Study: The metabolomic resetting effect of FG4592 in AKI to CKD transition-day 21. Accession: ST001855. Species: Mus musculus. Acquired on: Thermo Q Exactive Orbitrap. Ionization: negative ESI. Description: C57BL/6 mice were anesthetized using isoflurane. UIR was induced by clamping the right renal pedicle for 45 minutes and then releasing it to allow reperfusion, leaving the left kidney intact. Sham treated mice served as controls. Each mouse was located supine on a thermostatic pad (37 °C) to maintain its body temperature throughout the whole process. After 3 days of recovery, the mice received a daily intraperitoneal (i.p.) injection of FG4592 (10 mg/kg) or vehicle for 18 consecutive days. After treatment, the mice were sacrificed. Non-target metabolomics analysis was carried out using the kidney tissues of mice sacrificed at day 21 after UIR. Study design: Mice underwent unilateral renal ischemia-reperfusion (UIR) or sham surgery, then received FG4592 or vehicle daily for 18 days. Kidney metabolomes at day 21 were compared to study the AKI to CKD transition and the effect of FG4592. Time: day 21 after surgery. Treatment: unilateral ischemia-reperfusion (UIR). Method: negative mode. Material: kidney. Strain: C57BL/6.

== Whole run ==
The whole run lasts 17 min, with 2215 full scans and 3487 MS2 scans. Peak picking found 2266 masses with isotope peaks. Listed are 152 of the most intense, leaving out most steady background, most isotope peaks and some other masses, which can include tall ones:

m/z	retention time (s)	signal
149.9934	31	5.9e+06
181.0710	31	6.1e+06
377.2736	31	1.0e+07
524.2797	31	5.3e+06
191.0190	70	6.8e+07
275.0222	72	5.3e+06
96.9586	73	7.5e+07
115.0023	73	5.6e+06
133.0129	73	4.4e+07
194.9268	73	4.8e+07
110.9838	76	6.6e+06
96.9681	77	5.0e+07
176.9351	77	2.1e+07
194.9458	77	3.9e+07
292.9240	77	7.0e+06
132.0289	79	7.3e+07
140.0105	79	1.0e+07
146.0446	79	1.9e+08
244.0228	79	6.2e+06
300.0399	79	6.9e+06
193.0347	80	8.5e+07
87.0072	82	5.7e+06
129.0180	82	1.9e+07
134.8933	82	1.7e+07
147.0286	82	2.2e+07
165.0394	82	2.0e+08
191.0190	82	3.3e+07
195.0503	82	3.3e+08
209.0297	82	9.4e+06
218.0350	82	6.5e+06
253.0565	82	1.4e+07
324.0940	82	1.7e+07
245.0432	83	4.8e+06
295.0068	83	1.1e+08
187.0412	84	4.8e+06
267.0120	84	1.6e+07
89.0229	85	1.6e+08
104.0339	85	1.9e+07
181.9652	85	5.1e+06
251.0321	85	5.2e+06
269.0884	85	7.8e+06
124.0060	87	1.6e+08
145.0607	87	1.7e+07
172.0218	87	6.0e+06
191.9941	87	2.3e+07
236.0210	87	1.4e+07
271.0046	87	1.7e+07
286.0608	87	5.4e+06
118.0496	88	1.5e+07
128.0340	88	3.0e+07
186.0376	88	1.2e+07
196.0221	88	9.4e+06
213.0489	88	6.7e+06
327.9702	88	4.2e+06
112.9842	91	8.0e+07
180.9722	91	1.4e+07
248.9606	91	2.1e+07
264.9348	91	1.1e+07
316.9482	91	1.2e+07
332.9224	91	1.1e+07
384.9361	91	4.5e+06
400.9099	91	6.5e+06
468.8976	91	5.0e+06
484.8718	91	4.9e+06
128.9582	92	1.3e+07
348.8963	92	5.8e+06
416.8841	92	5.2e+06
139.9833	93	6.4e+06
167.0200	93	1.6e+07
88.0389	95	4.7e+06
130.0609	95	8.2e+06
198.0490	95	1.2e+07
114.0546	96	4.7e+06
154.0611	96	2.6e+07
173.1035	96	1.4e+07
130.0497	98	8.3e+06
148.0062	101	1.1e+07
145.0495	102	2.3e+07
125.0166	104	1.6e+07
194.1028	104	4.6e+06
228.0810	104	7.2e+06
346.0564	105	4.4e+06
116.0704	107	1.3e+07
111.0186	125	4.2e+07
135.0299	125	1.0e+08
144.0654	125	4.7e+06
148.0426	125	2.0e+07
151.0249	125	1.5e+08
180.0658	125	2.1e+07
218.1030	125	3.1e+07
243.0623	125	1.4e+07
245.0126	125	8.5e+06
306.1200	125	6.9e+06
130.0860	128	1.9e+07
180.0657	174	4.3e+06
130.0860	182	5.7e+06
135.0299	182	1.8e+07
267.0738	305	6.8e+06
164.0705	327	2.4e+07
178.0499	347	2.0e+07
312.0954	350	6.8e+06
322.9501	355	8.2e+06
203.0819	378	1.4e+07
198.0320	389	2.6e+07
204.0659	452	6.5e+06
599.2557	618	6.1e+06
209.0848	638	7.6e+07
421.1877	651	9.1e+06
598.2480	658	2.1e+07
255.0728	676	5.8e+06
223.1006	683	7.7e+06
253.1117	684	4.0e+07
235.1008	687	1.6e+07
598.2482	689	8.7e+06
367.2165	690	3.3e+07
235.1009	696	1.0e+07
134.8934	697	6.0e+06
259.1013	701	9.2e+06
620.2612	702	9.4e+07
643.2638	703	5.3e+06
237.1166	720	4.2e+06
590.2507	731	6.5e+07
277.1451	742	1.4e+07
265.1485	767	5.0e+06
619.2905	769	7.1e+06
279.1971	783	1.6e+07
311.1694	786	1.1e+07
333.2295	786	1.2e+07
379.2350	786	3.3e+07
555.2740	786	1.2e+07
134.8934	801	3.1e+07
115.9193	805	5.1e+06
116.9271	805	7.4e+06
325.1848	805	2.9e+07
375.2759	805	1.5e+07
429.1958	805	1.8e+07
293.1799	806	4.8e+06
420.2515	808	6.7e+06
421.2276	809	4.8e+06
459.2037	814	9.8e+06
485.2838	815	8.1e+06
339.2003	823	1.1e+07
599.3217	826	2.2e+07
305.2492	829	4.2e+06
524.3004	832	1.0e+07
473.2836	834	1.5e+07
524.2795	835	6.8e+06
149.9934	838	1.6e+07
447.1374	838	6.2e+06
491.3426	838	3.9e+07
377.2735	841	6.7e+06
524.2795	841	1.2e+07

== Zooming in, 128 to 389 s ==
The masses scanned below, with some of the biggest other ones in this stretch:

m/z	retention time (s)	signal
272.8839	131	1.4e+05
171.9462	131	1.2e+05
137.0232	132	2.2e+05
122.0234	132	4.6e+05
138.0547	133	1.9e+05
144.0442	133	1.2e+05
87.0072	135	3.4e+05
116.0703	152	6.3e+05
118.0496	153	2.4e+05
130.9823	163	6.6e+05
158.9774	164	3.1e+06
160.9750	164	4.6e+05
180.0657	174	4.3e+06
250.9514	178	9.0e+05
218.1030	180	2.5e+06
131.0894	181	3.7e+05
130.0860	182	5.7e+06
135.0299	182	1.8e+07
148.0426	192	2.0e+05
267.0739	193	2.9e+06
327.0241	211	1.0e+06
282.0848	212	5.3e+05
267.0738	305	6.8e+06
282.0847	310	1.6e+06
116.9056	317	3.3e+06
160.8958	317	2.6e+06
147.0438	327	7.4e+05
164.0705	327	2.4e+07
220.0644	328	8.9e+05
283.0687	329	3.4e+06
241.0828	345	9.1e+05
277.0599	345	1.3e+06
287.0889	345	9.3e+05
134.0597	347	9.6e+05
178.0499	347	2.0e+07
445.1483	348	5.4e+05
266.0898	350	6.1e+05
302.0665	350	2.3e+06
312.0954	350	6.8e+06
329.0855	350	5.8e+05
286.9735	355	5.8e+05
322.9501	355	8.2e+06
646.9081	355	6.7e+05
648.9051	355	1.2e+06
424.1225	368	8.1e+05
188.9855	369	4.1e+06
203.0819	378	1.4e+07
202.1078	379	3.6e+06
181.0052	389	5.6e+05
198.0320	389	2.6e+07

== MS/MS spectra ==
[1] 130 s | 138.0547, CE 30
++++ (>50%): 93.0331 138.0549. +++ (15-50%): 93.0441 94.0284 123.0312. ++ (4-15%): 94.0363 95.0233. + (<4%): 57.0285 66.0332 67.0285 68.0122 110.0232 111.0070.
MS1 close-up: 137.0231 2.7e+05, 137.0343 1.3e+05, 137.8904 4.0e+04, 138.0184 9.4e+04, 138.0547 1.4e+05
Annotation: Precursor loses CH3NO to 93.0331. Formula candidates: C7H8NO2-, score 0.86. If right, neutral C7H9NO2, [M-H]-. Assuming C7H8NO2-: peaks explained: 94.0284 C5H4NO-, 93.0331 C6H5O-. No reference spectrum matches. The spectrum may be mixed.

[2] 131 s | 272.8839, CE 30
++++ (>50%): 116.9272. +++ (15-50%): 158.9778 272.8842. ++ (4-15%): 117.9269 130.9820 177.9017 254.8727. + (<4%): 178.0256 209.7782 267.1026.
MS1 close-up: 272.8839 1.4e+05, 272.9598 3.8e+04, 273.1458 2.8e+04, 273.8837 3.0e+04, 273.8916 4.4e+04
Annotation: Likely inorganic or metal-containing ion. (p = 0.80)

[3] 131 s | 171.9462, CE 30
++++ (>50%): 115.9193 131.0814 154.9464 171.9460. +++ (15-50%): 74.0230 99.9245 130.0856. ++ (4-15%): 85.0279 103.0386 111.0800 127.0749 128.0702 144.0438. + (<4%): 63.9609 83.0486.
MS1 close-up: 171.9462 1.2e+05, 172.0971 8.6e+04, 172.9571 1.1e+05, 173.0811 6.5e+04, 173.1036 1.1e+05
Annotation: Formula: undetermined. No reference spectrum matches. The spectrum may be mixed.

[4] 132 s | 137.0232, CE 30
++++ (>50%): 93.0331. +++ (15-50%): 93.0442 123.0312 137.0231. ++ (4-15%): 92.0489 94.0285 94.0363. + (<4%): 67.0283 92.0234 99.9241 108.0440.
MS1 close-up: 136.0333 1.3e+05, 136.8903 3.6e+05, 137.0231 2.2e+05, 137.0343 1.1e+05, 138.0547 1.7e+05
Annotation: Precursor loses CO2 to 93.0331. Formula candidates: C7H5O3-, score 0.78. If right, neutral C7H6O3, [M-H]-. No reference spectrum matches. The spectrum may be mixed.

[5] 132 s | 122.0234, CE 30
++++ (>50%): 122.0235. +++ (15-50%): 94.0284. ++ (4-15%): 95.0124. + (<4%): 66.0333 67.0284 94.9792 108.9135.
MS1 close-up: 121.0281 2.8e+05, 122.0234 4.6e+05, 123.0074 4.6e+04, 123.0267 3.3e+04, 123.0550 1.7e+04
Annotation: C6H4NO2-; most likely C6H5NO2 as [M-H]-. No structure assigned. (p = 0.89).
Peaks:
  66.0333 C4H4N- loss of C2O2
  94.0284 C5H4NO- loss of CO
  95.0124 C5H3O2- loss of HCN
  122.0235 precursor

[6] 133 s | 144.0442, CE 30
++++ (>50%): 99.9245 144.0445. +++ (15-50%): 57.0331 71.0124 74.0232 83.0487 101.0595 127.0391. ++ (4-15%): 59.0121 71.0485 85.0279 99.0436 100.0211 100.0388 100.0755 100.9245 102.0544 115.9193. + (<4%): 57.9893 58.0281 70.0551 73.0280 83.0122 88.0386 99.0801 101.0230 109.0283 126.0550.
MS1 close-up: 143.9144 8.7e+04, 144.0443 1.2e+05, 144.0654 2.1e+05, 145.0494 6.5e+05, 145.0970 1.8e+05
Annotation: Formula: undetermined. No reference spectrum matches. The spectrum may be mixed.

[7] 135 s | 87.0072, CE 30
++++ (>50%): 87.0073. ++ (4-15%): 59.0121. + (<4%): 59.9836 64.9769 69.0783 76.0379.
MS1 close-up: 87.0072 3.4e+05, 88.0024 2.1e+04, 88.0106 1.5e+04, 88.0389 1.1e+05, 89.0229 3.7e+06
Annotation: Precursor loses CO to 59.0121. Fragments with one fitting formula: 59.0121 C2H3O2-. Formula candidates: C3H3O3-, score 0.75. If right, neutral C3H4O3, [M-H]-. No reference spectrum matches.

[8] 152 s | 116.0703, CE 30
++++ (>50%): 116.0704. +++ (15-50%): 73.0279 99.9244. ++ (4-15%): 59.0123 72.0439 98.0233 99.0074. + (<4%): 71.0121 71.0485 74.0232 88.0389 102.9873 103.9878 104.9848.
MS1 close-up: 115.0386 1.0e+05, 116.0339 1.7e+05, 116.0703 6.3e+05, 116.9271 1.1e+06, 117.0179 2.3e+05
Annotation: C5H10NO2-; most likely C5H11NO2 as [M-H]-. No structure assigned. (p = 0.97). Class: Carboxylic acids and derivatives.
Peaks:
  59.0123 C2H3O2- loss of C3H7N
  71.0485 C4H7O- loss of CH3NO
  72.0439 C3H6NO- loss of C2H4O
  73.0279 C3H5O2- loss of C2H5N
  74.0232 C2H4NO2- loss of C3H6
  88.0389 C3H6NO2- loss of C2H4
  116.0704 precursor
Possible structures for C5H11NO2 [M-H]- (probability):
  VALINE, CC(C)C(N)C(=O)O: 10%
  other: 90%

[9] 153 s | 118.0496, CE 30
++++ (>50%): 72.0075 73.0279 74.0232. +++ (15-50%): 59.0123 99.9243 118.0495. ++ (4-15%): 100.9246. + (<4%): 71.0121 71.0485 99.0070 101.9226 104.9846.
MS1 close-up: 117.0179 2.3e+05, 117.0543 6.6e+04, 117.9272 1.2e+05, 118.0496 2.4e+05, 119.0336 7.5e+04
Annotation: C4H8NO3-; most likely C4H9NO3 as [M-H]-. No structure assigned. (p = 0.91).
Peaks:
  59.0123 C2H3O2- loss of C2H5NO
  72.0075 C2H2NO2- loss of C2H6O
  73.0279 C3H5O2- loss of CH3NO
  74.0232 C2H4NO2- loss of C2H4O
  118.0495 precursor
Possible structures for C4H9NO3 [M-H]- (probability):
  threonine, CC(O)C(N)C(=O)O: 45%
  O-methylserine, COCC(N)C(=O)O: 15%
  1-nitrosobutane-2,3-diol, CC(O)C(O)CN=O: 3%
  other: 37%

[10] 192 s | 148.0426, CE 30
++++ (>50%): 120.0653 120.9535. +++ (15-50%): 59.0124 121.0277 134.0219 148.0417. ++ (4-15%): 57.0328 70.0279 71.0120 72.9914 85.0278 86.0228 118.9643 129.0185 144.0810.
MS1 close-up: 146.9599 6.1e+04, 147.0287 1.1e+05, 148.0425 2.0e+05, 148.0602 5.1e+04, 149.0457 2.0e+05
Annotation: Fragments with one fitting formula: 86.0228 C3H4NO2-, 71.0120 C3H3O2-, 70.0279 C3H4NO-, 59.0124 C2H3O2-, 57.0328 C3H5O-. Formula: undetermined. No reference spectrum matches.

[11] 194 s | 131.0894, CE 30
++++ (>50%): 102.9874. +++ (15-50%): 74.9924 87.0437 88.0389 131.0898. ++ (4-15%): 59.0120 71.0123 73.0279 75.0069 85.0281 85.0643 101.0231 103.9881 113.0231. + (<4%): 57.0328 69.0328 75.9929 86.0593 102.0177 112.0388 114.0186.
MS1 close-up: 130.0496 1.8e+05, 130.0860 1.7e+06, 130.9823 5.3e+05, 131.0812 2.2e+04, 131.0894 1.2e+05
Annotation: Formula: undetermined. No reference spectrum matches. The spectrum may be mixed.

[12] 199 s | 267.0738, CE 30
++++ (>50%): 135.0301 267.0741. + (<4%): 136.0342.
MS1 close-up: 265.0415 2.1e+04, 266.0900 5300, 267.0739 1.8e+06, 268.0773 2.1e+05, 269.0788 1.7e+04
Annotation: [M-H]- of C10H12N4O5; best candidate, uncertain: Inosine, O=c1nc[nH]c2c1ncn2C1OC(CO)C(O)C1O. This scan alone may not settle the call. (p = 0.69).
Peaks:
  135.0301 C5H3N4O-
Possible structures for C10H12N4O5 [M-H]- (probability):
  Inosine, O=c1nc[nH]c2c1ncn2C1OC(CO)C(O)C1O: 69%
  Allopurinol riboside, OCC1OC(n2ncc3c(O)ncnc32)C(O)C1O: 5%
  other: 26%

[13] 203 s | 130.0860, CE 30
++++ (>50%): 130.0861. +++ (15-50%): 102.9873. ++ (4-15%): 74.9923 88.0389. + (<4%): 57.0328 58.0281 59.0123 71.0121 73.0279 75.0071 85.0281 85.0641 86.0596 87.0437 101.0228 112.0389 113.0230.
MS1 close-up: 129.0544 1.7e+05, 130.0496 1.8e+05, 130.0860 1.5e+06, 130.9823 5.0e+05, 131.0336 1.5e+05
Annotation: C6H12NO2-; most likely C6H13NO2 as [M-H]-. No structure assigned.

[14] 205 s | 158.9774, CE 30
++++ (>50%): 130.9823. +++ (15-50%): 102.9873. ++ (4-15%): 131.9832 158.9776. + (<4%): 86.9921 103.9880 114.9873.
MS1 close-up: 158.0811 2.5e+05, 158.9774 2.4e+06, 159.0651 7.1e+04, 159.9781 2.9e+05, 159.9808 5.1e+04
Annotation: Probably not a sample metabolite as such: magnesium adduct ion, MgC3H3O6-. (p = 0.86)

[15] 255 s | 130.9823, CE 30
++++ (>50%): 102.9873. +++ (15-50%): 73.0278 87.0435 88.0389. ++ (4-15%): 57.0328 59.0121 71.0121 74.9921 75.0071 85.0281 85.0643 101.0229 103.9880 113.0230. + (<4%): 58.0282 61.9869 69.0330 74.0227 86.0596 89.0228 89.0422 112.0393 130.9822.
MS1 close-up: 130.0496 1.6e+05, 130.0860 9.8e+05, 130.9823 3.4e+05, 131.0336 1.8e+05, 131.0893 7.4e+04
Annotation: Precursor loses CO to 102.9873. Formula: undetermined. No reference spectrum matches. The spectrum may be mixed.

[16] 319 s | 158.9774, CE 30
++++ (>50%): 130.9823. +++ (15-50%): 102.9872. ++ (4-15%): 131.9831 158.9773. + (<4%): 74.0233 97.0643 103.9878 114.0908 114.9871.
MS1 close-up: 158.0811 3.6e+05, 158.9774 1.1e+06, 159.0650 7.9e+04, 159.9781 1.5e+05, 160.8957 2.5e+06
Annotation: Probably not a sample metabolite as such: magnesium adduct ion, MgC3H3O6-. (p = 0.86)

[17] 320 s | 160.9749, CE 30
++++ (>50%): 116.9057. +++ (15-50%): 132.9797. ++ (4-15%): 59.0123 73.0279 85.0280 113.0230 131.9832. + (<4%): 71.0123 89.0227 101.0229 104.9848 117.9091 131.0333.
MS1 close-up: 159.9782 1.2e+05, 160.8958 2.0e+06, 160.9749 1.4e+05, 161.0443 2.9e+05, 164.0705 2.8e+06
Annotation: Formula: undetermined. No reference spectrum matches. The spectrum may be mixed.

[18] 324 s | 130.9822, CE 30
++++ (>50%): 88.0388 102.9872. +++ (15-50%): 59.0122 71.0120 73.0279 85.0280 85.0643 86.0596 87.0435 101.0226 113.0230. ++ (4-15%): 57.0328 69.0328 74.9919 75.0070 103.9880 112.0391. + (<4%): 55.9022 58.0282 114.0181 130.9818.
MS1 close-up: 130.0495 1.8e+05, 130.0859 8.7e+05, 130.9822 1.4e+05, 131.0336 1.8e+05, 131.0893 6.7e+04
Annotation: Precursor loses CO to 102.9872. Formula: undetermined. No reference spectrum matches. The spectrum may be mixed.

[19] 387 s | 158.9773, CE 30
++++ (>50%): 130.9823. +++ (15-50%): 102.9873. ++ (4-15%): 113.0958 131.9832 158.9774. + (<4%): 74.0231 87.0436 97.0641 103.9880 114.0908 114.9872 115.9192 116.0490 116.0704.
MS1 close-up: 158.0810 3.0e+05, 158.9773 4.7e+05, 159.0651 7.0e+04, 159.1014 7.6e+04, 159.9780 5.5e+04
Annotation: Probably not a sample metabolite as such: magnesium adduct ion, MgC3H3O6-. This scan alone may not settle the call. (p = 0.84)

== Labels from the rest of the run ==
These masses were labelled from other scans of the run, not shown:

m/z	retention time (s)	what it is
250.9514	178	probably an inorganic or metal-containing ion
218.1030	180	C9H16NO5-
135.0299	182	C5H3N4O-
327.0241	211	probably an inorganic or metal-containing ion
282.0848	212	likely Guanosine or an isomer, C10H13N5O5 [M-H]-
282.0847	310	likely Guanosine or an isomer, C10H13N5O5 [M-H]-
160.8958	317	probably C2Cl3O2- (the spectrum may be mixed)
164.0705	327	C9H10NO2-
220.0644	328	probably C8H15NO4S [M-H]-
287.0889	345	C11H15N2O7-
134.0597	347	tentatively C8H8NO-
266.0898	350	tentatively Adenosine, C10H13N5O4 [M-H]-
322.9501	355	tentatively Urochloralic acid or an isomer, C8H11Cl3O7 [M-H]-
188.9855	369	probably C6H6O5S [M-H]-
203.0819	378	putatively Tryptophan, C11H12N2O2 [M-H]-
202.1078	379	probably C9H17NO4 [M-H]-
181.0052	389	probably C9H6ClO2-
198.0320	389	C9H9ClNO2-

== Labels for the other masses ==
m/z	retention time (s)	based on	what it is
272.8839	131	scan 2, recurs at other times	probably an inorganic or metal-containing ion (perhaps background, or a peak's tail)
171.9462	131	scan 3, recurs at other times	unknown (perhaps background, or a peak's tail)
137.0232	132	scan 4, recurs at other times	unknown (perhaps background, or a peak's tail)
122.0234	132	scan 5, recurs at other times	probably C6H5NO2 [M-H]- (perhaps background, or a peak's tail)
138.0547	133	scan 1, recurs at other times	unknown (perhaps background, or a peak's tail)
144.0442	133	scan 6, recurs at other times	unknown (perhaps background, or a peak's tail)
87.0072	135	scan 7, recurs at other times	unknown (perhaps background, or a peak's tail)
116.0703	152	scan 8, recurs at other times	probably C5H11NO2 [M-H]- (perhaps background, or a peak's tail)
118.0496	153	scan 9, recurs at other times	probably C4H9NO3 [M-H]- (perhaps background, or a peak's tail)
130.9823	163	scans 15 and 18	unknown
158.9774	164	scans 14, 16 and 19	probably a magnesium adduct ion
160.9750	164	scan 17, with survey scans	probably an isotope peak of 158.9774
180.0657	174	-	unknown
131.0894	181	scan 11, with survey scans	probably an isotope peak of 130.0860
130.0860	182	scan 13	probably C6H13NO2 [M-H]-
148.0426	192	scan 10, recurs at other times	unknown (perhaps background, or a peak's tail)
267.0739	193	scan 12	tentatively Inosine, C10H12N4O5 [M-H]-
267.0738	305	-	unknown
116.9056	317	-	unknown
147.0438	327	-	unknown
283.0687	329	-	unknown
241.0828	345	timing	probably [M-H]- of the molecule that gives 287.0889 (C10H14N2O5)
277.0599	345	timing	probably [M+Cl]- of the molecule that gives 287.0889 (C10H14N2O5)
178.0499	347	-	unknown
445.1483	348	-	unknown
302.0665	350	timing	probably [M+Cl]- of the molecule that gives 266.0898 (tentatively Adenosine)
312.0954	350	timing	probably [M+HCOO]- of the molecule that gives 266.0898 (tentatively Adenosine)
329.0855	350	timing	probably [M+NO3]- of the molecule that gives 266.0898 (tentatively Adenosine)
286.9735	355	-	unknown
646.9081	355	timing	probably [2M-H]- of the molecule that gives 322.9501 (tentatively Urochloralic acid or an isomer)
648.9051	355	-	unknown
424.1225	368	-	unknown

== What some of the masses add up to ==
- At 345 s, 3 masses probably come from one molecule, C10H14N2O5: 287.0889 [M+HCOO]-, 241.0828 [M-H]- and 277.0599 [M+Cl]-.
- At 350 s, 4 masses probably come from one molecule, tentatively Adenosine (C10H13N5O4): 266.0898 [M-H]-, 312.0954 [M+HCOO]-, 302.0665 [M+Cl]- and 329.0855 [M+NO3]-.
- At 355 s, 2 masses probably come from one molecule, tentatively Urochloralic acid or an isomer (C8H11Cl3O7): 322.9501 [M-H]- and 646.9081 [2M-H]-.